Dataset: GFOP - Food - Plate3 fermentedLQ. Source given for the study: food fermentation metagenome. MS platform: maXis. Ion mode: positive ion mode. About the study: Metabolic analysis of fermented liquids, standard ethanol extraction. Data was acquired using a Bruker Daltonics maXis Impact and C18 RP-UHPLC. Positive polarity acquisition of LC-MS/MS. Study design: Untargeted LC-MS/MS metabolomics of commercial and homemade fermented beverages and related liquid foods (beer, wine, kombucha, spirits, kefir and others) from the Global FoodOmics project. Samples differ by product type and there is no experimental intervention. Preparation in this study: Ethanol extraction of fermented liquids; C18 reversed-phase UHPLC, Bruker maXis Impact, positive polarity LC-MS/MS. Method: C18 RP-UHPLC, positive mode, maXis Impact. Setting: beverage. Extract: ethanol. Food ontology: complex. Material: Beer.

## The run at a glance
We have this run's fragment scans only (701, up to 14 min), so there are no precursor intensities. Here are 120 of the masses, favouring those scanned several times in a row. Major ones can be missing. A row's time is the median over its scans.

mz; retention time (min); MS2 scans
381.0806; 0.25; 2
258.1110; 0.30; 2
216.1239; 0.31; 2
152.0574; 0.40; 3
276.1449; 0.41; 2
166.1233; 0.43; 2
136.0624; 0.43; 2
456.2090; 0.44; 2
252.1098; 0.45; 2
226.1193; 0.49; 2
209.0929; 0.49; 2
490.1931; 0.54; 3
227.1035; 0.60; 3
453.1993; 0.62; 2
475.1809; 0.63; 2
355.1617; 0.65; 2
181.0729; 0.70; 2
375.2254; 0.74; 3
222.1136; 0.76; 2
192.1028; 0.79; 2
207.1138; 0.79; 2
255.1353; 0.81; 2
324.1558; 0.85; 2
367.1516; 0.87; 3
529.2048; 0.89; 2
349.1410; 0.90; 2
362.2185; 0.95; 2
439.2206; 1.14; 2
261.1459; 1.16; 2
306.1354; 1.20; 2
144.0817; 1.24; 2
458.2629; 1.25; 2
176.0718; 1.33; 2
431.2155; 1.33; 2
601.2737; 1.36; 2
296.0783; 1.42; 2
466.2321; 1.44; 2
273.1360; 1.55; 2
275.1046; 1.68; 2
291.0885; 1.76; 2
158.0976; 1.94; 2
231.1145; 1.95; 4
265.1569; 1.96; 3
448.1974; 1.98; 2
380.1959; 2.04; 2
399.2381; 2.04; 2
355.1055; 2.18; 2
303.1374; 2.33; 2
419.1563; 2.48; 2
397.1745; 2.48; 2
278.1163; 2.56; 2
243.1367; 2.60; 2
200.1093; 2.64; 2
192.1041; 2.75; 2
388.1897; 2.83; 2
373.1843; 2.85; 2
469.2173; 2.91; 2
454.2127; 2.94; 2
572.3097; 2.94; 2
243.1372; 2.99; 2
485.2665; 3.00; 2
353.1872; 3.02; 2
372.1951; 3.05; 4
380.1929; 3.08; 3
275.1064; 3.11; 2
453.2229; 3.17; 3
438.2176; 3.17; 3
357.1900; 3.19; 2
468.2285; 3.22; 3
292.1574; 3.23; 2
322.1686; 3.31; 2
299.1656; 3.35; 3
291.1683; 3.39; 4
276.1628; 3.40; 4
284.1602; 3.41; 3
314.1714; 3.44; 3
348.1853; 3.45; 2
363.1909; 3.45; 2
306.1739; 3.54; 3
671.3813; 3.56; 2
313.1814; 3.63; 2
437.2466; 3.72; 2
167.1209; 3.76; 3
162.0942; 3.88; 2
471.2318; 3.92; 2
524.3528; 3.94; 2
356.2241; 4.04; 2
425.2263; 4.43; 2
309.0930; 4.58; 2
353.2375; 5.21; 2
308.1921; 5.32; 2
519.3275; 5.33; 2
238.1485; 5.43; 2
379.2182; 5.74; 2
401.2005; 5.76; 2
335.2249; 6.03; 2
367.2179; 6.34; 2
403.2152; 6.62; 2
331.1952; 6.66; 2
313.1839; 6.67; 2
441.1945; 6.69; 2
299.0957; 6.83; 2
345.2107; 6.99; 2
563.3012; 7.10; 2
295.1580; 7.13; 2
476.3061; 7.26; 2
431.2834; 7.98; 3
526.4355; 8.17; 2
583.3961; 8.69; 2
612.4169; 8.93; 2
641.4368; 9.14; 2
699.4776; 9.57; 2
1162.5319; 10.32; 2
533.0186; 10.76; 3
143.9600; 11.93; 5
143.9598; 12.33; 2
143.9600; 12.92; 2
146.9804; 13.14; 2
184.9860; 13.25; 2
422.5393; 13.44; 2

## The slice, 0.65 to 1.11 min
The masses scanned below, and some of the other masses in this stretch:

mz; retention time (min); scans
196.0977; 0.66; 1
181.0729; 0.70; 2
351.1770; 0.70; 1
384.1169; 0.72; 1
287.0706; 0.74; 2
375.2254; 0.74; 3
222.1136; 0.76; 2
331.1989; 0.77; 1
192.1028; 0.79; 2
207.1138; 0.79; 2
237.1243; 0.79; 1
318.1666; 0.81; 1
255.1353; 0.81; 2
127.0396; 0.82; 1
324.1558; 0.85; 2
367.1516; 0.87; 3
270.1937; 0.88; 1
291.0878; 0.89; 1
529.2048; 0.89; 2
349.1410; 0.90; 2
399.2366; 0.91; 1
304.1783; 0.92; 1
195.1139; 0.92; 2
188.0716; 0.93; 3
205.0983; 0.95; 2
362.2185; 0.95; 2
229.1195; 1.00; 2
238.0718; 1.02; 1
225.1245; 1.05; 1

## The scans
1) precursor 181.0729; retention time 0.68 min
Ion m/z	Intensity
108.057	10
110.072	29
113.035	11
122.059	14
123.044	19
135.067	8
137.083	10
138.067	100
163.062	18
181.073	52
C7H8N4O2, seen as [M+H]+. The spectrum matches Theobromine, Cn1cnc2c1c(=O)[nH]c(=O)n2C (MSI level 2).
Assigned peaks:
181.073 C7H9N4O2+ precursor
163.062 C7H7N4O+
138.067 C6H8N3O+
137.083 C6H9N4+
135.067 C6H7N4+
113.035 C4H5N2O2+
110.072 C5H8N3+
108.057 C5H6N3+

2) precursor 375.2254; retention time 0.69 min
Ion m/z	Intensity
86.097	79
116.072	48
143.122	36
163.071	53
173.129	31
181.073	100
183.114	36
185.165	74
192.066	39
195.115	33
C16H31N4O6+; most likely C16H30N4O6 as [M+H]+. No structure assigned. This scan alone may not settle the call.
Assigned peaks:
195.115 C10H15N2O2+
192.066 C10H10NO3+
185.165 C10H21N2O+
183.114 C9H15N2O2+
173.129 C8H17N2O2+
163.071 C5H11N2O4+
116.072 C5H10NO2+
86.097 C5H12N+

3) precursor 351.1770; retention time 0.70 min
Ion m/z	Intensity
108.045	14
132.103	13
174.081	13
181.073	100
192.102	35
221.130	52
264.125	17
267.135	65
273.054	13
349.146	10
C14H27N2O8+; most likely C14H26N2O8 as [M+H]+. No structure assigned. This scan alone may not settle the call.
Assigned peaks:
267.135 C13H19N2O4+
221.130 C12H17N2O2+
192.102 C11H14NO2+
181.073 C6H13O6+
132.103 C6H14NO2+
108.045 C6H6NO+

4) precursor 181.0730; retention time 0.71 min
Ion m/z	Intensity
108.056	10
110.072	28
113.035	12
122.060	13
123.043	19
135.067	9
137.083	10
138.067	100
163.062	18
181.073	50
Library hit: Theobromine; C7H8N4O2; [M+H]+; Cn1cnc2c1c(=O)[nH]c(=O)n2C.
Assigned peaks:
181.073 C7H9N4O2+ precursor
163.062 C7H7N4O+
138.067 C6H8N3O+
137.083 C6H9N4+
135.067 C6H7N4+
113.035 C4H5N2O2+
110.072 C5H8N3+
108.056 C5H6N3+

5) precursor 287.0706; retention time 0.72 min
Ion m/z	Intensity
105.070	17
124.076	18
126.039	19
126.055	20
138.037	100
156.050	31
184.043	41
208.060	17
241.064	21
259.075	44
Ion formula probably C11H15N2O5S+.
Assigned peaks:
259.075 C10H15N2O4S+
241.064 C10H13N2O3S+
208.060 C10H10NO4+
184.043 C8H10NO2S+
156.050 C7H10NOS+
138.037 C7H8NS+
126.055 C6H8NO2+
126.039 C6H8NS+
124.076 C7H10NO+
105.070 C8H9+

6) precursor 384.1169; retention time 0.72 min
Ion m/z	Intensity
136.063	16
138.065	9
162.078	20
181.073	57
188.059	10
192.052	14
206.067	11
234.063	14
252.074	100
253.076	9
[M+H]+ of C14H17N5O8. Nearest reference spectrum S-N6-succinyladenosine, O=C(O)CC(Nc1ncnc2c1ncn2C1OC(CO)C(O)C1O)C(=O)O; the fit is partial, so an isomer is as likely.
Assigned peaks:
252.074 C9H10N5O4+
188.059 C8H6N5O+
136.063 C5H6N5+

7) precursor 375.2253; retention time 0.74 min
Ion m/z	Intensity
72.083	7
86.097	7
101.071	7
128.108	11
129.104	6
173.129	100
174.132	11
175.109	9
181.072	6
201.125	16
C16H31N4O6+; most likely C16H30N4O6 as [M+H]+. No structure assigned.
Assigned peaks:
201.125 C9H17N2O3+
175.109 C7H15N2O3+
173.129 C8H17N2O2+
129.104 C6H13N2O+
128.108 C7H14NO+
101.071 C4H9N2O+
86.097 C5H12N+
72.083 C4H10N+

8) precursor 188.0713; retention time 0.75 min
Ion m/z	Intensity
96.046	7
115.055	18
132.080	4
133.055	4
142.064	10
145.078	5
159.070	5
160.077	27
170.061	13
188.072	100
The ion is C11H10NO2+. May be an in-source fragment.
Assigned peaks:
188.072 C11H10NO2+ precursor
170.061 C11H8NO+
160.077 C10H10NO+
115.055 C9H7+
96.046 C5H6NO+

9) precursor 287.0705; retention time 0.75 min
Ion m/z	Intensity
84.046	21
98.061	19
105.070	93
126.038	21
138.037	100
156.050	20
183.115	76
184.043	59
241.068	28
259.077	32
Ion formula probably C11H15N2O5S+.
Assigned peaks:
259.077 C10H15N2O4S+
241.068 C10H13N2O3S+
184.043 C8H10NO2S+
183.115 C9H15N2O2+
156.050 C7H10NOS+
138.037 C7H8NS+
126.038 C6H8NS+
105.070 C8H9+
98.061 C5H8NO+
84.046 C4H6NO+

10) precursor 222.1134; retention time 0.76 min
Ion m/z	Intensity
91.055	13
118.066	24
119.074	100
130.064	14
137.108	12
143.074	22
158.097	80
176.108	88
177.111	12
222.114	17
Tentatively 2-(2-oxopropylamino)-3-phenylpropanoic acid, CC(=O)CNC(Cc1ccccc1)C(=O)O (C12H15NO3, [M+H]+). Class: Carboxylic acids and derivatives.
Assigned peaks:
222.114 C12H16NO3+ precursor
176.108 C11H14NO+
158.097 C11H12N+
118.066 C8H8N+
91.055 C7H7+
Possible structures for C12H15NO3 [M+H]+ (probability):
2-(2-oxopropylamino)-3-phenylpropanoic acid, CC(=O)CNC(Cc1ccccc1)C(=O)O 0.61
not listed 0.39

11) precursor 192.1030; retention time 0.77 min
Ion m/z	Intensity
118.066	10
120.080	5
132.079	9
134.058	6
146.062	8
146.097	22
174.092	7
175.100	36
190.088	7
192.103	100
The ion is C11H14NO2+.
Assigned peaks:
192.103 C11H14NO2+ precursor
174.092 C11H12NO+
146.097 C10H12N+
146.062 C9H8NO+
118.066 C8H8N+

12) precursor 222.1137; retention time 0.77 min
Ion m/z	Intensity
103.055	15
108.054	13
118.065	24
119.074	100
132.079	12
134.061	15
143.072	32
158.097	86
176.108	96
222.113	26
Tentatively 2-(2-oxopropylamino)-3-phenylpropanoic acid, CC(=O)CNC(Cc1ccccc1)C(=O)O (C12H15NO3, [M+H]+). Class: Carboxylic acids and derivatives.
Assigned peaks:
222.113 C12H16NO3+ precursor
176.108 C11H14NO+
158.097 C11H12N+
143.072 C7H11O3+
134.061 C8H8NO+
118.065 C8H8N+
103.055 C8H7+
Possible structures for C12H15NO3 [M+H]+ (probability):
2-(2-oxopropylamino)-3-phenylpropanoic acid, CC(=O)CNC(Cc1ccccc1)C(=O)O 0.60
not listed 0.40

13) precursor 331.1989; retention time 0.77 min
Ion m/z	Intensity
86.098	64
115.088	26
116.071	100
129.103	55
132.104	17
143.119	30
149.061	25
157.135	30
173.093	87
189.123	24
By mass alone: 116.071 C5H10NO2+, 115.088 C5H11N2O+, 86.098 C5H12N+. Tentative formulas, best first: C14H27N4O5+, score 0.08. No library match.

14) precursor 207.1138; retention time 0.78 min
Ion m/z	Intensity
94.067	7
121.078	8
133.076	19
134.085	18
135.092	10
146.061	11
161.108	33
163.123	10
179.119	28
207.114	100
C11H15N2O2+; most likely C11H14N2O2 as [M+H]+. No structure assigned.
Assigned peaks:
207.114 C11H15N2O2+ precursor
179.119 C10H15N2O+
163.123 C10H15N2+
161.108 C10H13N2+
146.061 C9H8NO+
135.092 C8H11N2+
133.076 C8H9N2+
121.078 C7H9N2+
94.067 C6H8N+

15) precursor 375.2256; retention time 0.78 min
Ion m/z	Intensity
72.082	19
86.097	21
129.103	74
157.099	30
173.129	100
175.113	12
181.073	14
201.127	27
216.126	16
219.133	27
C16H31N4O6+; most likely C16H30N4O6 as [M+H]+. No structure assigned. This scan alone may not settle the call.
Assigned peaks:
216.126 C10H18NO4+
175.113 C12H15O+
173.129 C8H17N2O2+
157.099 C7H13N2O2+
129.103 C6H13N2O+
86.097 C5H12N+
72.082 C4H10N+

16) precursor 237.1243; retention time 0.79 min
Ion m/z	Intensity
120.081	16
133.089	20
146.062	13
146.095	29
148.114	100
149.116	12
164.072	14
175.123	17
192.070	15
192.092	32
The ion is C12H17N2O3+.
Assigned peaks:
175.123 C11H15N2+
164.072 C9H10NO2+
148.114 C10H14N+
146.062 C9H8NO+
120.081 C8H10N+

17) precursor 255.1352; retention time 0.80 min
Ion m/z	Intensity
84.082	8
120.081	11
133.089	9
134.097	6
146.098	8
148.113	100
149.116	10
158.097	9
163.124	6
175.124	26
C12H19N2O4+; most likely C12H18N2O4 as [M+H]+. No structure assigned.
Assigned peaks:
175.124 C11H15N2+
163.124 C10H15N2+
158.097 C11H12N+
148.113 C10H14N+
146.098 C10H12N+
134.097 C9H12N+
120.081 C8H10N+
84.082 C5H10N+

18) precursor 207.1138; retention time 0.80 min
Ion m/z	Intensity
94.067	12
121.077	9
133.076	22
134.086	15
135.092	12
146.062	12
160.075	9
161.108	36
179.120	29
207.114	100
C11H15N2O2+; most likely C11H14N2O2 as [M+H]+. No structure assigned.
Assigned peaks:
207.114 C11H15N2O2+ precursor
179.120 C10H15N2O+
161.108 C10H13N2+
146.062 C9H8NO+
135.092 C8H11N2+
133.076 C8H9N2+
121.077 C7H9N2+
94.067 C6H8N+

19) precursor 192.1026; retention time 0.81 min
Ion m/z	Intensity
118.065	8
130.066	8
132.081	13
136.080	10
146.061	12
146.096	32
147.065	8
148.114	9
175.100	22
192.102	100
The ion is C11H14NO2+.
Assigned peaks:
192.102 C11H14NO2+ precursor
148.114 C10H14N+
146.096 C10H12N+
146.061 C9H8NO+
132.081 C9H10N+
130.066 C9H8N+
118.065 C8H8N+

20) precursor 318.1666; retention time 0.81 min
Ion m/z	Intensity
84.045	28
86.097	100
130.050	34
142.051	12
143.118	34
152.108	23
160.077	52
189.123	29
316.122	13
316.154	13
C13H24N3O6+; most likely C13H23N3O6 as [M+H]+. No structure assigned.
Assigned peaks:
160.077 C10H10NO+
152.108 C9H14NO+
143.118 C7H15N2O+
142.051 C6H8NO3+
130.050 C5H8NO3+
86.097 C5H12N+
84.045 C4H6NO+
Possible structures for C13H23N3O6 [M+H]+ (probability):
gamma-Glu-Leu-Gly, CC(C)CC(NC(=O)CCC(N)C(=O)O)C(=O)NCC(=O)O 0.39
not listed 0.61

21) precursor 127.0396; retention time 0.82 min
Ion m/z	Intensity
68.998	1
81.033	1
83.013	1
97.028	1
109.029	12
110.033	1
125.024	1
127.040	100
The ion is C6H7O3+.
Assigned peaks:
127.040 C6H7O3+ precursor
109.029 C6H5O2+
97.028 C5H5O2+
83.013 C4H3O2+
81.033 C5H5O+
68.998 C3HO2+

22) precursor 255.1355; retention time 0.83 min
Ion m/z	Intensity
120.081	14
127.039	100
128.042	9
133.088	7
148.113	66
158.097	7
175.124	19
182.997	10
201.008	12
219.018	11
The ion is C12H19N2O4+. Another ion of the same compound would help confirm this.
Assigned peaks:
175.124 C11H15N2+
158.097 C11H12N+
148.113 C10H14N+
127.039 C6H7O3+
120.081 C8H10N+

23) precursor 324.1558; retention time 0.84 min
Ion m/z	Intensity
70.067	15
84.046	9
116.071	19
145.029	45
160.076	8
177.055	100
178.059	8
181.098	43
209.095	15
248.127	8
C15H22N3O5+; most likely C15H21N3O5 as [M+H]+. No structure assigned.
Assigned peaks:
248.127 C9H18N3O5+
209.095 C10H13N2O3+
181.098 C9H13N2O2+
177.055 C10H9O3+
160.076 C10H10NO+
145.029 C9H5O2+
116.071 C5H10NO2+
84.046 C4H6NO+
70.067 C4H8N+
Possible structures for C15H21N3O5 [M+H]+ (probability):
O=C1CCC(C(=O)N2CCCC2C(=O)N2CCCC2C(=O)O)N1 (in silico) 0.22
not listed 0.78

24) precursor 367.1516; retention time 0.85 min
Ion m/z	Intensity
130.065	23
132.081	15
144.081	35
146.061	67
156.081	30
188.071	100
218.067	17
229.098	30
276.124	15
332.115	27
Formula C17H22N2O7, ion [M+H]+. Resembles 1-beta-D-Glucopyranosyl-L-tryptophan (NC(Cc1cn(C2OC(CO)C(O)C(O)C2O)c2ccccc12)C(=O)O) but not peak for peak; possibly an isomer.
Assigned peaks:
332.115 C17H18NO6+
276.124 C15H18NO4+
229.098 C13H13N2O2+
218.067 C8H12NO6+
188.071 C11H10NO2+
156.081 C11H10N+
146.061 C9H8NO+
144.081 C10H10N+
132.081 C9H10N+
130.065 C9H8N+

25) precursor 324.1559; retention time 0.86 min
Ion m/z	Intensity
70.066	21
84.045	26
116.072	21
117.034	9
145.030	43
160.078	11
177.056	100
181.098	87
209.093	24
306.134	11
C15H22N3O5+; most likely C15H21N3O5 as [M+H]+. No structure assigned.
Assigned peaks:
209.093 C10H13N2O3+
181.098 C9H13N2O2+
177.056 C10H9O3+
160.078 C10H10NO+
145.030 C9H5O2+
117.034 C8H5O+
116.072 C5H10NO2+
84.045 C4H6NO+
70.066 C4H8N+
Possible structures for C15H21N3O5 [M+H]+ (probability):
O=C1CCC(C(=O)N2CCCC2C(=O)N2CCCC2C(=O)O)N1 (in silico) 0.22
not listed 0.78

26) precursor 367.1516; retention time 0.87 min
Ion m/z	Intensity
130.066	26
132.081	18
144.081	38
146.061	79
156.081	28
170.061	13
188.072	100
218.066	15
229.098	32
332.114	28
[M+H]+, C17H22N2O7, OC(=O)C(N)Cc1cn(C2OC(CO)C(O)C(O)C2O)c2ccccc12, 1-beta-D-Glucopyranosyl-L-tryptophan [level 2]. Class: Nucleoside and nucleotide analogues.
Assigned peaks:
332.114 C17H18NO6+
229.098 C13H13N2O2+
218.066 C8H12NO6+
188.072 C11H10NO2+
170.061 C11H8NO+
156.081 C11H10N+
146.061 C9H8NO+
144.081 C10H10N+
132.081 C9H10N+
130.066 C9H8N+ indolylmethyl (quinolinium)

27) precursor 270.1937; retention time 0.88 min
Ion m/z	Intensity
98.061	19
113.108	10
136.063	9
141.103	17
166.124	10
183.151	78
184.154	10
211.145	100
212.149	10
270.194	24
C12H24N5O2+; most likely C12H23N5O2 as [M+H]+. No structure assigned. Class: Carboxylic acids and derivatives.
Assigned peaks:
270.194 C12H24N5O2+ precursor
211.145 C11H19N2O2+
183.151 C10H19N2O+
166.124 C10H16NO+
141.103 C7H13N2O+
136.063 C5H6N5+
113.108 C6H13N2+
98.061 C5H8NO+
Possible structures for C12H23N5O2 [M+H]+ (probability):
cyclo(L-Leu-Arg), CC(C)CC1NC(=O)C(CCCNC(=N)N)NC1=O 0.44
CCC(C)C1NC(=O)C(CCCNC(=N)N)NC1=O (in silico) 0.07
not listed 0.49

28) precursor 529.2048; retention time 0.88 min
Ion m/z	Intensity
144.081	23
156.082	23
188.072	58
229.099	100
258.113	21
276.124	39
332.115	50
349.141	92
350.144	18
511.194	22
C23H33N2O12+; most likely C23H32N2O12 as [M+H]+. No structure assigned.
Assigned peaks:
511.194 C23H31N2O11+
349.141 C17H21N2O6+
332.115 C17H18NO6+
276.124 C15H18NO4+
258.113 C15H16NO3+
229.099 C13H13N2O2+
188.072 C11H10NO2+
156.082 C11H10N+
144.081 C10H10N+

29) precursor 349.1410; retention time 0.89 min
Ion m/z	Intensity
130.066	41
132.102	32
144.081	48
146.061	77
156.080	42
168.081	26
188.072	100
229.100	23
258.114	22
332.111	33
Appears at about the same time as scan 26, and the two masses fit one molecule, C17H22N2O7, as [M+H]+ there and [M+H-H2O]+ here. So this ion is probably C17H21N2O6+.
Assigned peaks:
258.114 C15H16NO3+
229.100 C13H13N2O2+
188.072 C11H10NO2+
168.081 C12H10N+
146.061 C9H8NO+
144.081 C10H10N+
132.102 C6H14NO2+
130.066 C9H8N+

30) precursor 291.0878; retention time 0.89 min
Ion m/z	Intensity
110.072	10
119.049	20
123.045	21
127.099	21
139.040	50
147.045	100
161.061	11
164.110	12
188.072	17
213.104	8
[M+H]+ of C15H14O6; a weak lead is epicatechin, Oc1cc(O)c2c(c1)OC(c1ccc(O)c(O)c1)C(O)C2 or something close to it. Class: Flavonoids.
Assigned peaks:
161.061 C10H9O2+
147.045 C9H7O2+
139.040 C7H7O3+
123.045 C7H7O2+
119.049 C8H7O+
Possible structures for C15H14O6 [M+H]+ (probability):
epicatechin, Oc1cc(O)c2c(c1)OC(c1ccc(O)c(O)c1)C(O)C2 0.36
3`,4,4`,5,7-Pentahydroxyflavan, Oc1cc(O)c2c(c1)OC(c1ccc(O)c(O)c1)CC2O 0.15
2-(2,3-dihydroxyphenyl)-3,4-dihydro-2H-chromene-3,5,7-triol, Oc1cc(O)c2c(c1)OC(c1cccc(O)c1O)C(O)C2 0.05
not listed 0.44

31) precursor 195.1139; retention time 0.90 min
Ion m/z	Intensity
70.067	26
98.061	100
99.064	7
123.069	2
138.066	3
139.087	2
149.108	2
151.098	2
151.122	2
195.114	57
The ion is C10H15N2O2+.
Assigned peaks:
195.114 C10H15N2O2+ precursor
98.061 C5H8NO+
70.067 C4H8N+

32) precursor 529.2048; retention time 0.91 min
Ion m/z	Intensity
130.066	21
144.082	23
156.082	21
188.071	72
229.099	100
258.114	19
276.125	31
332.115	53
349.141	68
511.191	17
C23H33N2O12+; most likely C23H32N2O12 as [M+H]+. No structure assigned.
Assigned peaks:
511.191 C23H31N2O11+
349.141 C17H21N2O6+
332.115 C17H18NO6+
276.125 C15H18NO4+
258.114 C15H16NO3+
229.099 C13H13N2O2+
188.071 C11H10NO2+
156.082 C11H10N+
144.082 C10H10N+
130.066 C9H8N+

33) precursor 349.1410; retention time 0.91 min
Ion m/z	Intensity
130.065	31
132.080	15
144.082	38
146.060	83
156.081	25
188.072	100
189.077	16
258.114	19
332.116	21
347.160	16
Elutes with scan 26, and the two masses fit one molecule, C17H22N2O7, as [M+H]+ there and [M+H-H2O]+ here. So this ion is probably C17H21N2O6+.
Assigned peaks:
332.116 C17H18NO6+
258.114 C15H16NO3+
188.072 C11H10NO2+
156.081 C11H10N+
146.060 C9H8NO+
144.082 C10H10N+
130.065 C9H8N+

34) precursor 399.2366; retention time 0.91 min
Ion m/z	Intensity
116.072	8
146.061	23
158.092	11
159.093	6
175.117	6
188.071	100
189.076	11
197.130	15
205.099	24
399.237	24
[M+H]+ of C17H30N6O5; a weak lead is Pyroglutamylisoleucylarginine, CCC(C)C(NC(=O)C1CCC(=O)N1)C(=O)NC(CCCN=C(N)N)C(=O)O or something close to it.
Assigned peaks:
399.237 C17H31N6O5+ precursor
205.099 C11H13N2O2+
197.130 C10H17N2O2+
188.071 C11H10NO2+
159.093 C10H11N2+
146.061 C9H8NO+
116.072 C5H10NO2+

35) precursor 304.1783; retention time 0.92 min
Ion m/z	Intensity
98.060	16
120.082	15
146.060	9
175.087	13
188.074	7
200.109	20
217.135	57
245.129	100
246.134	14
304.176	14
Likely N=C(N)NCCCC1NC(=O)C(Cc2ccccc2)NC1=O or a close isomer (C15H21N5O2, [M+H]+). Class: Carboxylic acids and derivatives.
Assigned peaks:
304.176 C15H22N5O2+ precursor
245.129 C14H17N2O2+
217.135 C13H17N2O+
200.109 C13H14NO+
175.087 C10H11N2O+
146.060 C9H8NO+
120.082 C8H10N+
98.060 C5H8NO+

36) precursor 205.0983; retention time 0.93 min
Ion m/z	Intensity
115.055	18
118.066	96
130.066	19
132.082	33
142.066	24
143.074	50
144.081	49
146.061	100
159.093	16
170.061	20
Level 2: Tryptophan | C11H12N2O2 | [M+H]+ | NC(Cc1c[nH]c2ccccc12)C(=O)O.
Assigned peaks:
170.061 C11H8NO+
159.093 C10H11N2+ tryptophan immonium
146.061 C9H8NO+
144.081 C10H10N+
142.066 C10H8N+
132.082 C9H10N+ from *Cc1c[nH]c2ccccc12
130.066 C9H8N+ indolylmethyl (quinolinium)
118.066 C8H8N+ from *c1c[nH]c2ccccc12
115.055 C9H7+

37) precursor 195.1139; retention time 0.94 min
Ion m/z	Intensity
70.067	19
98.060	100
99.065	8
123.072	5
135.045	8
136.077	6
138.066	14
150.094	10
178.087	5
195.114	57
The ion is C10H15N2O2+.
Assigned peaks:
195.114 C10H15N2O2+ precursor
178.087 C10H12NO2+
150.094 C9H12NO+
136.077 C8H10NO+
135.045 C8H7O2+
98.060 C5H8NO+

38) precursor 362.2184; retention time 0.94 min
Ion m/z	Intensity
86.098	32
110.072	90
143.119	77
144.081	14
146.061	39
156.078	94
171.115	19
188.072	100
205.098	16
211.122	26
By mass alone: 86.098 C5H12N+. No confident formula. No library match.

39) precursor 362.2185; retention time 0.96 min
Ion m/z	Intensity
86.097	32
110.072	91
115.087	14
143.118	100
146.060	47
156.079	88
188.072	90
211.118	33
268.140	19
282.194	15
By mass alone: 115.087 C5H11N2O+, 86.097 C5H12N+. No confident formula. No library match.

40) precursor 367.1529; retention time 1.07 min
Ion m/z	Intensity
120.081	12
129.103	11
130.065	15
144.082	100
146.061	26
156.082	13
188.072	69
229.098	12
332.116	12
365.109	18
C17H23N2O7+; most likely C17H22N2O7 as [M+H]+. No structure assigned.
Assigned peaks:
332.116 C17H18NO6+
229.098 C13H13N2O2+
188.072 C11H10NO2+
156.082 C11H10N+
146.061 C9H8NO+
144.082 C10H10N+
130.065 C9H8N+
129.103 C6H13N2O+
120.081 C8H10N+
Possible structures for C17H22N2O7 [M+H]+ (probability):
1-beta-D-Glucopyranosyl-L-tryptophan, NC(Cc1cn(C2OC(CO)C(O)C(O)C2O)c2ccccc12)C(=O)O 0.15
O=C(O)C(Cc1c[nH]c2ccccc12)NCC(=O)C(O)C(O)C(O)CO 0.07
N-(1-Deoxy-1-fructosyl)tryptophan, O=C(O)C(Cc1c[nH]c2ccccc12)NCC1(O)OC(CO)C(O)C1O 0.05
O=C(O)C(Cc1c[nH]c2ccccc12)NC1(CO)OCC(O)C(O)C1O 0.04
O=C(O)C(Cc1c[nH]c2ccccc12)NC1OC(CO)C(O)C(O)C1O 0.04
not listed 0.65

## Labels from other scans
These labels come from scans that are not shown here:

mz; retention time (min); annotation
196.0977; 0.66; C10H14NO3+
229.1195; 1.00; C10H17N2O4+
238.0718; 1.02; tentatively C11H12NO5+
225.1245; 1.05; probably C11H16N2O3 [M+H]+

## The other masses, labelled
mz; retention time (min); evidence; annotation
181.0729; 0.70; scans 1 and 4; putatively Theobromine, C7H8N4O2 [M+H]+
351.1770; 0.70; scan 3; probably C14H26N2O8 [M+H]+
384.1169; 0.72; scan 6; tentatively S-N6-succinyladenosine or an isomer, C14H17N5O8 [M+H]+
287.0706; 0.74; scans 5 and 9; tentatively C11H15N2O5S+
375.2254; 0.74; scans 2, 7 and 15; probably C16H30N4O6 [M+H]+
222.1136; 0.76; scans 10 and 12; tentatively 2-(2-oxopropylamino)-3-phenylpropanoic acid, C12H15NO3 [M+H]+
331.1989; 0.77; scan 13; unknown
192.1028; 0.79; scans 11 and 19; C11H14NO2+
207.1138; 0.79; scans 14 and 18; probably C11H14N2O2 [M+H]+
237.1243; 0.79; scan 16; C12H17N2O3+
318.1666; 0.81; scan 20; probably C13H23N3O6 [M+H]+
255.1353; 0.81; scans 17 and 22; probably C12H18N2O4 [M+H]+
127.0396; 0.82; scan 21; C6H7O3+
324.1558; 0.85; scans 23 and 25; probably C15H21N3O5 [M+H]+
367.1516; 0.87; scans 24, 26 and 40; putatively 1-beta-D-Glucopyranosyl-L-tryptophan, C17H22N2O7 [M+H]+
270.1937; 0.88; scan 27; probably C12H23N5O2 [M+H]+
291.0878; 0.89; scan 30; tentatively epicatechin or an isomer, C15H14O6 [M+H]+
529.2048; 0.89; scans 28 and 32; probably C23H32N2O12 [M+H]+
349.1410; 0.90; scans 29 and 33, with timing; probably [M+H-H2O]+ of the molecule that gives 367.1516 (putatively 1-beta-D-Glucopyranosyl-L-tryptophan)
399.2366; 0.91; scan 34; tentatively Pyroglutamylisoleucylarginine or an isomer, C17H30N6O5 [M+H]+
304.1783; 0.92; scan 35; likely N=C(N)NCCCC1NC(=O)C(Cc2ccccc2)NC1=O or an isomer, C15H21N5O2 [M+H]+
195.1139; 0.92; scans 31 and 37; C10H15N2O2+
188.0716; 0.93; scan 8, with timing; probably [M+H-NH3]+ of the molecule that gives 205.0983 (putatively Tryptophan)
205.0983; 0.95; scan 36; putatively Tryptophan, C11H12N2O2 [M+H]+
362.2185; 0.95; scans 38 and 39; unknown

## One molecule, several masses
- At 0.87 min, 2 masses probably come from one molecule, putatively 1-beta-D-Glucopyranosyl-L-tryptophan (C17H22N2O7): 367.1516 [M+H]+ and 349.1410 [M+H-H2O]+.
- At 0.95 min, 2 masses probably come from one molecule, putatively Tryptophan (C11H12N2O2): 205.0983 [M+H]+ and 188.0716 [M+H-NH3]+.